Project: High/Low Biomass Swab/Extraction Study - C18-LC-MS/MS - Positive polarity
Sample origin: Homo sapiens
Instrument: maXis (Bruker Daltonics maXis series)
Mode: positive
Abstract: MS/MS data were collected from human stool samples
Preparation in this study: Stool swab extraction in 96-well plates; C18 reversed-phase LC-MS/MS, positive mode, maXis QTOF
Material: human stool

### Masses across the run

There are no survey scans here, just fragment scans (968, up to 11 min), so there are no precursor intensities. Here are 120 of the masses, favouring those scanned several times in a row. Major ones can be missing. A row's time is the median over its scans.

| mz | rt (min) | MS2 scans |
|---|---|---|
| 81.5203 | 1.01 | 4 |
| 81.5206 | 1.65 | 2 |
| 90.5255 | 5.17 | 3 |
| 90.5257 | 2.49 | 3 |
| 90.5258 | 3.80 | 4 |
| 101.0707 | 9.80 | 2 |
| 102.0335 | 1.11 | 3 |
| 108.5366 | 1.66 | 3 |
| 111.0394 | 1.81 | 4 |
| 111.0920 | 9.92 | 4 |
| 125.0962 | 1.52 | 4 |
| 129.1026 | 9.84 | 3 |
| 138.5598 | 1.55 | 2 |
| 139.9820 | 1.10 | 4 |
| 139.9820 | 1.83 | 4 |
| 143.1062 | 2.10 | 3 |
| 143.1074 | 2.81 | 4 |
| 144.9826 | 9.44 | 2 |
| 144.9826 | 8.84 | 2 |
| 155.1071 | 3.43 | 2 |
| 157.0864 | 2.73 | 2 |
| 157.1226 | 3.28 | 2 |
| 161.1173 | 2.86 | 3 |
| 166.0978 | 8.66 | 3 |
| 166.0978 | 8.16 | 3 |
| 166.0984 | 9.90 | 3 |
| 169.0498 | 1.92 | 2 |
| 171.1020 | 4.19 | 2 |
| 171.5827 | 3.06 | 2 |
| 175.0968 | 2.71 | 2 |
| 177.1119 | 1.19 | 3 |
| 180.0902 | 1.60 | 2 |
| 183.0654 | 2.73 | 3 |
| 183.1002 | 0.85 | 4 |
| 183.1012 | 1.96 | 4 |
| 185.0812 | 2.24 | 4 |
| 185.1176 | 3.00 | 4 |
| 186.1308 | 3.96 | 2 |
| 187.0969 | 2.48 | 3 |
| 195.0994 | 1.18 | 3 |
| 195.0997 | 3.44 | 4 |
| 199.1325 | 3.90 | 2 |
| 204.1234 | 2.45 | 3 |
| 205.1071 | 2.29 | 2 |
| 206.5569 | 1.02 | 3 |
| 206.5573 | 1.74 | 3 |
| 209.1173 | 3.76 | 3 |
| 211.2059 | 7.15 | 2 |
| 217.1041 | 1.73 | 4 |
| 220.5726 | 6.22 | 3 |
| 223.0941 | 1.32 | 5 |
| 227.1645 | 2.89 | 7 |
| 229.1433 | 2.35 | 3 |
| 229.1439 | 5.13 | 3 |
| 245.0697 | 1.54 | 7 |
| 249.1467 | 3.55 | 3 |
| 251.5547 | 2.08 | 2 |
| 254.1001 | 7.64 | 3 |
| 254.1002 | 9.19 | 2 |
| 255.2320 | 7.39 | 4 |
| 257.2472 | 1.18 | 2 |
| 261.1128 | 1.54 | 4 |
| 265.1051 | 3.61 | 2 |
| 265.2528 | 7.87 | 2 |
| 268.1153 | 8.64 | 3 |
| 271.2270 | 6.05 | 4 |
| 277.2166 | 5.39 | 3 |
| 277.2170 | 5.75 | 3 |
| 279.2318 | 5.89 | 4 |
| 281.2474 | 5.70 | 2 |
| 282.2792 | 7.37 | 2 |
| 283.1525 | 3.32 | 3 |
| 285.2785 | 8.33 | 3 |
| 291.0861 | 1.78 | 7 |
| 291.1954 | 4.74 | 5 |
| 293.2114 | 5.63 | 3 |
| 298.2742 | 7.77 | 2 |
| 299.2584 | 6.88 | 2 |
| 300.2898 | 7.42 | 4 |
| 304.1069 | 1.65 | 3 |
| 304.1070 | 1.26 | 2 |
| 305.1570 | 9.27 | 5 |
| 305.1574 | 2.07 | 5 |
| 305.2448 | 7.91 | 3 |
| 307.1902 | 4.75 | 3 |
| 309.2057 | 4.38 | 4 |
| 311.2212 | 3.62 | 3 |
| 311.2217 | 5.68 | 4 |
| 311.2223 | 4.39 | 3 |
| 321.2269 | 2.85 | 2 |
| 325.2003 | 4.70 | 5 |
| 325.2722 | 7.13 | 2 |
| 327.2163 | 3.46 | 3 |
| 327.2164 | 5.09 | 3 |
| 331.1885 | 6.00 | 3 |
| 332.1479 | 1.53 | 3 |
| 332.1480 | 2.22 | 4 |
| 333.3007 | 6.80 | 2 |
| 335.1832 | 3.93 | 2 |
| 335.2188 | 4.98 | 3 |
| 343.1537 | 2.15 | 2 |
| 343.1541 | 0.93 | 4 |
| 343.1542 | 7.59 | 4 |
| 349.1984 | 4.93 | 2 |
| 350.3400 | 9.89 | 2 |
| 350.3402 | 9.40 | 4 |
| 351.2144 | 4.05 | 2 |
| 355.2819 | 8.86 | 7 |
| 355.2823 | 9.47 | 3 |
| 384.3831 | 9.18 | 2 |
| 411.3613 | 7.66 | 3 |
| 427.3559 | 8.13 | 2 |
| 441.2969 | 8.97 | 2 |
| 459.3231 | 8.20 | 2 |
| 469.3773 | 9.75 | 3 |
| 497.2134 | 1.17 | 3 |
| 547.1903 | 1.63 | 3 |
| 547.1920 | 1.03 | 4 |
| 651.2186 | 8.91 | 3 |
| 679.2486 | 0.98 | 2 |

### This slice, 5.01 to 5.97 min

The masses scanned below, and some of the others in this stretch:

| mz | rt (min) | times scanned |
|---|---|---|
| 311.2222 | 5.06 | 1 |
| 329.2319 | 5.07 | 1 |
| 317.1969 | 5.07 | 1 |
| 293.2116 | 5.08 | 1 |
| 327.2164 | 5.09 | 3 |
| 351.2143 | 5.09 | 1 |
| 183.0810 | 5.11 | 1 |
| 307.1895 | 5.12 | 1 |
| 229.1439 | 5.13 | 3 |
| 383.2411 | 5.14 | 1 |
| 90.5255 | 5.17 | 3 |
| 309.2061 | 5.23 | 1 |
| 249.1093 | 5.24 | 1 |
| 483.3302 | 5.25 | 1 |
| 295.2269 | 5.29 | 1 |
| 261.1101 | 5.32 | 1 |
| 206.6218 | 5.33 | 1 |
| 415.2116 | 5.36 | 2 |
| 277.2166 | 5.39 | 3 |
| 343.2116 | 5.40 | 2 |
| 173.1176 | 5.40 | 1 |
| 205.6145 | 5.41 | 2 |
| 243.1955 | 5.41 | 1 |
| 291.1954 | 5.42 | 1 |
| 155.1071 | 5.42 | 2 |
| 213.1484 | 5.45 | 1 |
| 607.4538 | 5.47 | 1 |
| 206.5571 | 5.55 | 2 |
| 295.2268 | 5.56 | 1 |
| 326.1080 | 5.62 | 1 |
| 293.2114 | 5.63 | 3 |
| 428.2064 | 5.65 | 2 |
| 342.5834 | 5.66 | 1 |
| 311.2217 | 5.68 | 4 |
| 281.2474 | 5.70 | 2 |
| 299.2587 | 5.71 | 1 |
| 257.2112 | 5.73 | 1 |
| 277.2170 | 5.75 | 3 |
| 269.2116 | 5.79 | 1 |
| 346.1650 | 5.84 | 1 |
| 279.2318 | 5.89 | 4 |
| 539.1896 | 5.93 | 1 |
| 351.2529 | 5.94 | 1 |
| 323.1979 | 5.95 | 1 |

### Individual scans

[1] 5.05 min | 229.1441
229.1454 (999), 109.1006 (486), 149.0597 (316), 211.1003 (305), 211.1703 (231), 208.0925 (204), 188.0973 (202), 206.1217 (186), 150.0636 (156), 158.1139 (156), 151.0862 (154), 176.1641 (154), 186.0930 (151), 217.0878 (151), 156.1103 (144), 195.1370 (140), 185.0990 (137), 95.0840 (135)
Best ion formula, uncertain: C12H21O4+. A better scan would help confirm this. Some main peaks are unassigned, so the spectrum may be mixed.

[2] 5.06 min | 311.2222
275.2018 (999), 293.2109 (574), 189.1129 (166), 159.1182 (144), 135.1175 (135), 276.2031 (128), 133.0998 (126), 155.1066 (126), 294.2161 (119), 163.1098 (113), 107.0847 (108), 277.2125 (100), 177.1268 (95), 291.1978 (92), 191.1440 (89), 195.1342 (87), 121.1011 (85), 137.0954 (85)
The ion is C18H31O4+. (p = 0.99).
Assigned peaks:
  107.0847 = C8H11+
  121.1011 = C9H13+
  133.0998 = C10H13+
  135.1175 = C10H15+
  137.0954 = C9H13O+
  155.1066 = C9H15O2+
  159.1182 = C12H15+
  177.1268 = C12H17O+
  189.1129 = C9H17O4+
  191.1440 = C13H19O+
  275.2018 = C18H27O2+
  293.2109 = C18H29O3+

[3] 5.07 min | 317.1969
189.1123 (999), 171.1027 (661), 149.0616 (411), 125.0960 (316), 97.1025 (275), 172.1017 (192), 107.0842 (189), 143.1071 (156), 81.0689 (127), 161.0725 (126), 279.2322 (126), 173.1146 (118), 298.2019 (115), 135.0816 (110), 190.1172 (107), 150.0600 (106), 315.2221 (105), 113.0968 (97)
Best ion formula, uncertain: C16H29O6+. (p = 0.54).
Chance of each structure for C16H28O6 [M+H]+:
  0.05 9-(hexanoyloxymethoxy)-9-oxononanoic acid, CCCCCC(=O)OCOC(=O)CCCCCCCC(=O)O
  0.04 3-[2-(6-methoxyhexanoyloxy)ethyl]-6-oxoheptanoic acid, COCCCCCC(=O)OCCC(CCC(C)=O)CC(=O)O
  0.03 CC(=O)OCC(C)(C)COC(=O)CCCCCCCC(=O)O (in silico)
  0.88 other
Assigned peaks:
  81.0689 = C6H9+
  97.1025 = C7H13+
  107.0842 = C8H11+
  113.0968 = C7H13O+
  125.0960 = C8H13O+
  135.0816 = C9H11O+
  143.1071 = C8H15O2+
  171.1027 = C9H15O3+
  189.1123 = C9H17O4+

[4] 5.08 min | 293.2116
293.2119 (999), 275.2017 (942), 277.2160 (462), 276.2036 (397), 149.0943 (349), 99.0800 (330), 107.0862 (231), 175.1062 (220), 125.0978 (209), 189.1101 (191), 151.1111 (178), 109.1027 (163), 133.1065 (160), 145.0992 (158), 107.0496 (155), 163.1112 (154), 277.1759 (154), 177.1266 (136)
The ion is C18H29O3+. (p = 0.99).
Assigned peaks:
  99.0800 = C6H11O+
  107.0496 = C7H7O+
  107.0862 = C8H11+
  109.1027 = C8H13+
  151.1111 = C10H15O+
  163.1112 = C11H15O+
  177.1266 = C12H17O+
  275.2017 = C18H27O2+
  293.2119 = C18H29O3+ (precursor)

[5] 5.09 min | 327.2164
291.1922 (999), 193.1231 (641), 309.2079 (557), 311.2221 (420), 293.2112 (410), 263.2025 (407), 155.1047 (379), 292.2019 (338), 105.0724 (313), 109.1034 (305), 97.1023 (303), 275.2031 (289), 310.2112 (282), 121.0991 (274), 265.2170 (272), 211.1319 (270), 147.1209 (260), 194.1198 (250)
Best ion formula, uncertain: C18H31O5+. (p = 0.77).
Assigned peaks:
  97.1023 = C7H13+
  193.1231 = C12H17O2+
  211.1319 = C12H19O3+
  263.2025 = C17H27O2+
  265.2170 = C17H29O2+
  309.2079 = C18H29O4+

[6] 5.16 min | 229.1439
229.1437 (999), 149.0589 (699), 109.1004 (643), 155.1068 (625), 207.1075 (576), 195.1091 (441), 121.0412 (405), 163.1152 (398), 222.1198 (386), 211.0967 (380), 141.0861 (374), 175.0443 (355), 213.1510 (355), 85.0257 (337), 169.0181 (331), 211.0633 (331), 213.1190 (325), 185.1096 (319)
Best ion formula, uncertain: C12H21O4+. Some main peaks are unassigned, so the spectrum may be mixed.

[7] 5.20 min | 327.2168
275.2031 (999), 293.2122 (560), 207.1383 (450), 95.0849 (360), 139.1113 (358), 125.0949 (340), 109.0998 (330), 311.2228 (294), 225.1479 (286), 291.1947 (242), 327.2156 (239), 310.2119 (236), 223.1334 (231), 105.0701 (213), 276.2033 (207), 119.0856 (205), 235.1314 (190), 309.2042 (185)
Best ion formula, uncertain: C18H31O5+. (p = 0.57).
Assigned peaks:
  95.0849 = C7H11+
  105.0701 = C8H9+
  109.0998 = C8H13+
  119.0856 = C9H11+
  125.0949 = C8H13O+
  139.1113 = C9H15O+
  207.1383 = C13H19O2+
  223.1334 = C13H19O3+
  225.1479 = C13H21O3+
  291.1947 = C18H27O3+
  309.2042 = C18H29O4+
  327.2156 = C18H31O5+ (precursor)

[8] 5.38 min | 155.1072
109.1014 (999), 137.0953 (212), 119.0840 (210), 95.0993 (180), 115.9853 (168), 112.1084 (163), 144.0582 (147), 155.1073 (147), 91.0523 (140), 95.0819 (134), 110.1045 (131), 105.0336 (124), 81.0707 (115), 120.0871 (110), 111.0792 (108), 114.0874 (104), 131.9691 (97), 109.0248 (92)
Ion C9H15O2+, likely [M+H]+ of C9H14O2; structure open.

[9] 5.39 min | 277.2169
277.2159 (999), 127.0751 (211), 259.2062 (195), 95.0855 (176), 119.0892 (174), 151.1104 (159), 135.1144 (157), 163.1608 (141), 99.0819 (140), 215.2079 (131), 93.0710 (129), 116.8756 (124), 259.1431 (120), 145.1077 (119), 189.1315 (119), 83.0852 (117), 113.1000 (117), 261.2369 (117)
Best ion formula, uncertain: C18H29O2+.

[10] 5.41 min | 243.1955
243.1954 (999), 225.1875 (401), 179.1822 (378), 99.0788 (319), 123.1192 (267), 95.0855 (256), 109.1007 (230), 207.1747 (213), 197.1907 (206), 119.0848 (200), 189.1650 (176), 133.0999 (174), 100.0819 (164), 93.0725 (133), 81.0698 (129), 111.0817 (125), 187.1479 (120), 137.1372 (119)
The ion is C14H27O3+.

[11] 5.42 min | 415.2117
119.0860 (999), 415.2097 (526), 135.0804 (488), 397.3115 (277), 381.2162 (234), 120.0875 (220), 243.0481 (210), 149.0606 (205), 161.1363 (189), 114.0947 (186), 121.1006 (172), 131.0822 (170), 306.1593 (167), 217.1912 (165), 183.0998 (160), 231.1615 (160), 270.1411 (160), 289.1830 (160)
Tentatively Dimethyldibenzylidene sorbitol, Cc1ccc(C2OC3COC(c4ccc(C)c(C)c4)OC3C(C(O)CO)O2)cc1C or a related isomer (C24H30O6, [M+H]+).

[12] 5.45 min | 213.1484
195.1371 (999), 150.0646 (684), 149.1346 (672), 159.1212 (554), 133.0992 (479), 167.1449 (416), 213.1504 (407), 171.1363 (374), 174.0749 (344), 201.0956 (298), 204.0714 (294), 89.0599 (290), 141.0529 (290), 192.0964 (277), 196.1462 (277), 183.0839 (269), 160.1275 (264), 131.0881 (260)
Best ion formula, uncertain: C12H21O3+. Some main peaks are unassigned, so the spectrum may be mixed.

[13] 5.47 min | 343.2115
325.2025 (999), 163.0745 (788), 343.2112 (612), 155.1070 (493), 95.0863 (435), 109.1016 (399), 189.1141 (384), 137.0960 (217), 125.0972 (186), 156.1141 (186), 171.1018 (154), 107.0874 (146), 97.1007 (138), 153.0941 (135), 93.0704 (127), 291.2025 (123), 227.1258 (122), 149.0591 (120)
Formula only (level 4): ion C18H31O6+; adduct uncertain.
Assigned peaks:
  93.0704 = C7H9+
  95.0863 = C7H11+
  97.1007 = C7H13+
  109.1016 = C8H13+
  125.0972 = C8H13O+
  137.0960 = C9H13O+
  149.0591 = C9H9O2+
  155.1070 = C9H15O2+
  163.0745 = C10H11O2+
  171.1018 = C9H15O3+
  189.1141 = C9H17O4+
  227.1258 = C12H19O4+
  325.2025 = C18H29O5+
  343.2112 = C18H31O6+ (precursor)

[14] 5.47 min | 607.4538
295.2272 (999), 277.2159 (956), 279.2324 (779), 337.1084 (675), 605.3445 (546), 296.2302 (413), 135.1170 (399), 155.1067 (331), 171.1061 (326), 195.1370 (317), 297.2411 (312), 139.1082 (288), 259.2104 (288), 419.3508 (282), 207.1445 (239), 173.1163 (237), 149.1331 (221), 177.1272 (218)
By mass alone: 149.1331 C11H17+, 135.1170 C10H15+. No confident formula. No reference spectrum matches.

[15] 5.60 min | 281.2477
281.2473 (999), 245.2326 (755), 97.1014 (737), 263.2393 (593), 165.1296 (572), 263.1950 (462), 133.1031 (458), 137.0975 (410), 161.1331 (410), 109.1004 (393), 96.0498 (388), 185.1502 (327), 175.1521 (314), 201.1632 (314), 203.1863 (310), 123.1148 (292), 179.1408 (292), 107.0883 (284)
Best ion formula, uncertain: C18H33O2+. Some main peaks are unassigned, so the spectrum may be mixed.

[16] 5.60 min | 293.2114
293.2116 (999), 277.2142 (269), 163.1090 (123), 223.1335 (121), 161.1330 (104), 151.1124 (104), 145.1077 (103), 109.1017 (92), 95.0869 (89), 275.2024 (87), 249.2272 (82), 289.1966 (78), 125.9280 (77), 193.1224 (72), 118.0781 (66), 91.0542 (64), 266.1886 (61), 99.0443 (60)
Best ion formula, uncertain: C18H29O3+.

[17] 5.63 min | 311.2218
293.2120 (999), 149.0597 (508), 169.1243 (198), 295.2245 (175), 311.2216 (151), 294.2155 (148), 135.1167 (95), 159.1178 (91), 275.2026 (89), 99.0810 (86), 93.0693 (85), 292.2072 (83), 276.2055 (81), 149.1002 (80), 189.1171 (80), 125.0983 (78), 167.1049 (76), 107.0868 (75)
Ion C18H31O4+, likely [M+H]+ of C18H30O4; structure open. (p = 0.73).
Assigned peaks:
  93.0693 = C7H9+
  99.0810 = C6H11O+
  107.0868 = C8H11+
  135.1167 = C10H15+
  149.0597 = C9H9O2+
  159.1178 = C12H15+
  275.2026 = C18H27O2+
  293.2120 = C18H29O3+
  311.2216 = C18H31O4+ (precursor)

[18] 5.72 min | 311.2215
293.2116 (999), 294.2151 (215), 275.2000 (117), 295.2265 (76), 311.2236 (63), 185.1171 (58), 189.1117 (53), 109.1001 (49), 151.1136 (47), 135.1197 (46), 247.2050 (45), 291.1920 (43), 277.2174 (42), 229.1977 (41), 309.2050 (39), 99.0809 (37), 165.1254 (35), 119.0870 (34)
The ion is C18H31O4+. (p = 0.98).
Assigned peaks:
  109.1001 = C8H13+
  185.1171 = C10H17O3+
  189.1117 = C9H17O4+
  247.2050 = C17H27O+
  275.2000 = C18H27O2+
  293.2116 = C18H29O3+
  311.2236 = C18H31O4+ (precursor)

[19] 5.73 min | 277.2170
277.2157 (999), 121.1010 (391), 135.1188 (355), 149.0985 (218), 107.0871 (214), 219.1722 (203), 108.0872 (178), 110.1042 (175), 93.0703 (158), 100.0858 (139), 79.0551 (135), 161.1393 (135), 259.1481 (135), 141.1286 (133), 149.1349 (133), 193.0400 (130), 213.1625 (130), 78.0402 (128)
Best ion formula, uncertain: C18H29O2+. Some main peaks are unassigned, so the spectrum may be mixed.

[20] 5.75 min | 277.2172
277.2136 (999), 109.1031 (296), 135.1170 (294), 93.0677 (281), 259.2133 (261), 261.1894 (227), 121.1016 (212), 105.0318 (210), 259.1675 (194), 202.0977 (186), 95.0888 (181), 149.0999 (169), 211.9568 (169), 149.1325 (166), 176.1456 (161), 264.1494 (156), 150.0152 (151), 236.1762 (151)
Best ion formula, uncertain: C18H29O2+. Some main peaks are unassigned, so the spectrum may be mixed.

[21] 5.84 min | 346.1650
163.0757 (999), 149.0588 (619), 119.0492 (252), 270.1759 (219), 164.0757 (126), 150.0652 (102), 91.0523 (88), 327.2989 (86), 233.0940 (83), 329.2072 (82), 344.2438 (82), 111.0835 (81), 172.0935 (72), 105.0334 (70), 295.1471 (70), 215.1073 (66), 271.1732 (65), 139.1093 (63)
Best ion formula, uncertain: C19H24NO5+. (p = 0.81).
Assigned peaks:
  105.0334 = C7H5O+
  119.0492 = C8H7O+
  149.0588 = C9H9O2+
  163.0757 = C10H11O2+
  215.1073 = C14H15O2+

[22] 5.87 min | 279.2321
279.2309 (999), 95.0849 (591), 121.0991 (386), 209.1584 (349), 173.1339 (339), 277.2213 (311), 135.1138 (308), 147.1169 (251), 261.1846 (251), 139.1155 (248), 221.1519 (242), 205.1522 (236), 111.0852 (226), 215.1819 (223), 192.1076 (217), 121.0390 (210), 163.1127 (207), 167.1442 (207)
Best ion formula, uncertain: C18H31O2+. Some main peaks are unassigned, so the spectrum may be mixed.

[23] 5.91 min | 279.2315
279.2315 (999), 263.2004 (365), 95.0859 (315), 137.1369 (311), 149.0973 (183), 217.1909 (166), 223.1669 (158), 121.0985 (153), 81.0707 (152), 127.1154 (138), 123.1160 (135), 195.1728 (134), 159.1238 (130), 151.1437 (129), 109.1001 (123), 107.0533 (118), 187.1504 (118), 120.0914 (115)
Best ion formula, uncertain: C18H31O2+.

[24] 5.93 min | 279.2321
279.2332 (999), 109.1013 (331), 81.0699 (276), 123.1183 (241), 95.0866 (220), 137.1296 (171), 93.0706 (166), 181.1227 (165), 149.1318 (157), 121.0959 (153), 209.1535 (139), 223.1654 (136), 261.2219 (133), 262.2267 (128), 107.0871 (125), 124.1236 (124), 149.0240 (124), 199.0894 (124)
The ion is C18H31O2+.

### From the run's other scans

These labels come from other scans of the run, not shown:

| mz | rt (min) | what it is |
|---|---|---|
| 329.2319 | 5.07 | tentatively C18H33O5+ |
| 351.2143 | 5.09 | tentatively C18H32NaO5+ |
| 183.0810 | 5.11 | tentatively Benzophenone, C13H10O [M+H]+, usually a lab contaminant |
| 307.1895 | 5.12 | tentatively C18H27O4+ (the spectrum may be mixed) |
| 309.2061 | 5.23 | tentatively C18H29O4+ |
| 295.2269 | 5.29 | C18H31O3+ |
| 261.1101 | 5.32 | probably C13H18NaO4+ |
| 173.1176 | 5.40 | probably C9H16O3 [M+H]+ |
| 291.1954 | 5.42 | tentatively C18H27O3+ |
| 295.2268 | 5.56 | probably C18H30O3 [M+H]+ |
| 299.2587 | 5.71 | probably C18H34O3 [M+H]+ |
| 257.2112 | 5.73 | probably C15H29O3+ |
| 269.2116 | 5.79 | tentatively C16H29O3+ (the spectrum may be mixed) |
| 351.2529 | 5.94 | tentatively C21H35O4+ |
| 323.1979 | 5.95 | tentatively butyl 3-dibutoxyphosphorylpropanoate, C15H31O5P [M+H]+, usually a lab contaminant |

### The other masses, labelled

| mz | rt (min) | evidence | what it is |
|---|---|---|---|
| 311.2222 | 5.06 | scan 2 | C18H31O4+ |
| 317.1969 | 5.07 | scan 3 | tentatively C16H29O6+ |
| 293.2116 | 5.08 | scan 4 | C18H29O3+ |
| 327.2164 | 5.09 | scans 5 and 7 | tentatively C18H31O5+ |
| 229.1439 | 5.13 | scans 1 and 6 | tentatively C12H21O4+ (the spectrum may be mixed) |
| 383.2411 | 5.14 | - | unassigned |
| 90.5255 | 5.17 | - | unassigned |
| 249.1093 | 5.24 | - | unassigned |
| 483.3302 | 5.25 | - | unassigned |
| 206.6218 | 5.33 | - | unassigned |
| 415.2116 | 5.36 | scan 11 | tentatively Dimethyldibenzylidene sorbitol or an isomer, C24H30O6 [M+H]+ |
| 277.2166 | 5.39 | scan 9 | tentatively C18H29O2+ |
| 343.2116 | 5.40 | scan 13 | C18H31O6+ |
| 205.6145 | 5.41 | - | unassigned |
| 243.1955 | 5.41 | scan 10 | probably C14H27O3+ |
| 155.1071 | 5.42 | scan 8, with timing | probably [M+H-H2O]+ of the molecule that gives 173.1176 (C9H16O3) |
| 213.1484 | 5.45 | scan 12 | tentatively C12H21O3+ (the spectrum may be mixed) |
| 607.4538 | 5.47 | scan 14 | unassigned |
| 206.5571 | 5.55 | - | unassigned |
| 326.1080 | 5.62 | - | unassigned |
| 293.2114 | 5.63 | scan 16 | tentatively C18H29O3+ |
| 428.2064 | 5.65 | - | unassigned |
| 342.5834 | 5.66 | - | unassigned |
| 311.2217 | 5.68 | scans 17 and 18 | probably C18H30O4 [M+H]+ |
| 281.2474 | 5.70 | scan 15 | tentatively C18H33O2+ (the spectrum may be mixed) |
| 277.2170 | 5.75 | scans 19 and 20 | tentatively C18H29O2+ (the spectrum may be mixed) |
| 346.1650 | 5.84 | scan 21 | tentatively C19H24NO5+ |
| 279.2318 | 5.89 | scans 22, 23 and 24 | tentatively C18H31O2+ (the spectrum may be mixed) |
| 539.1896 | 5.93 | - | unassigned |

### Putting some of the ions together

- At 5.40 min, 2 masses probably come from one molecule, C9H16O3: 173.1176 [M+H]+ and 155.1071 [M+H-H2O]+.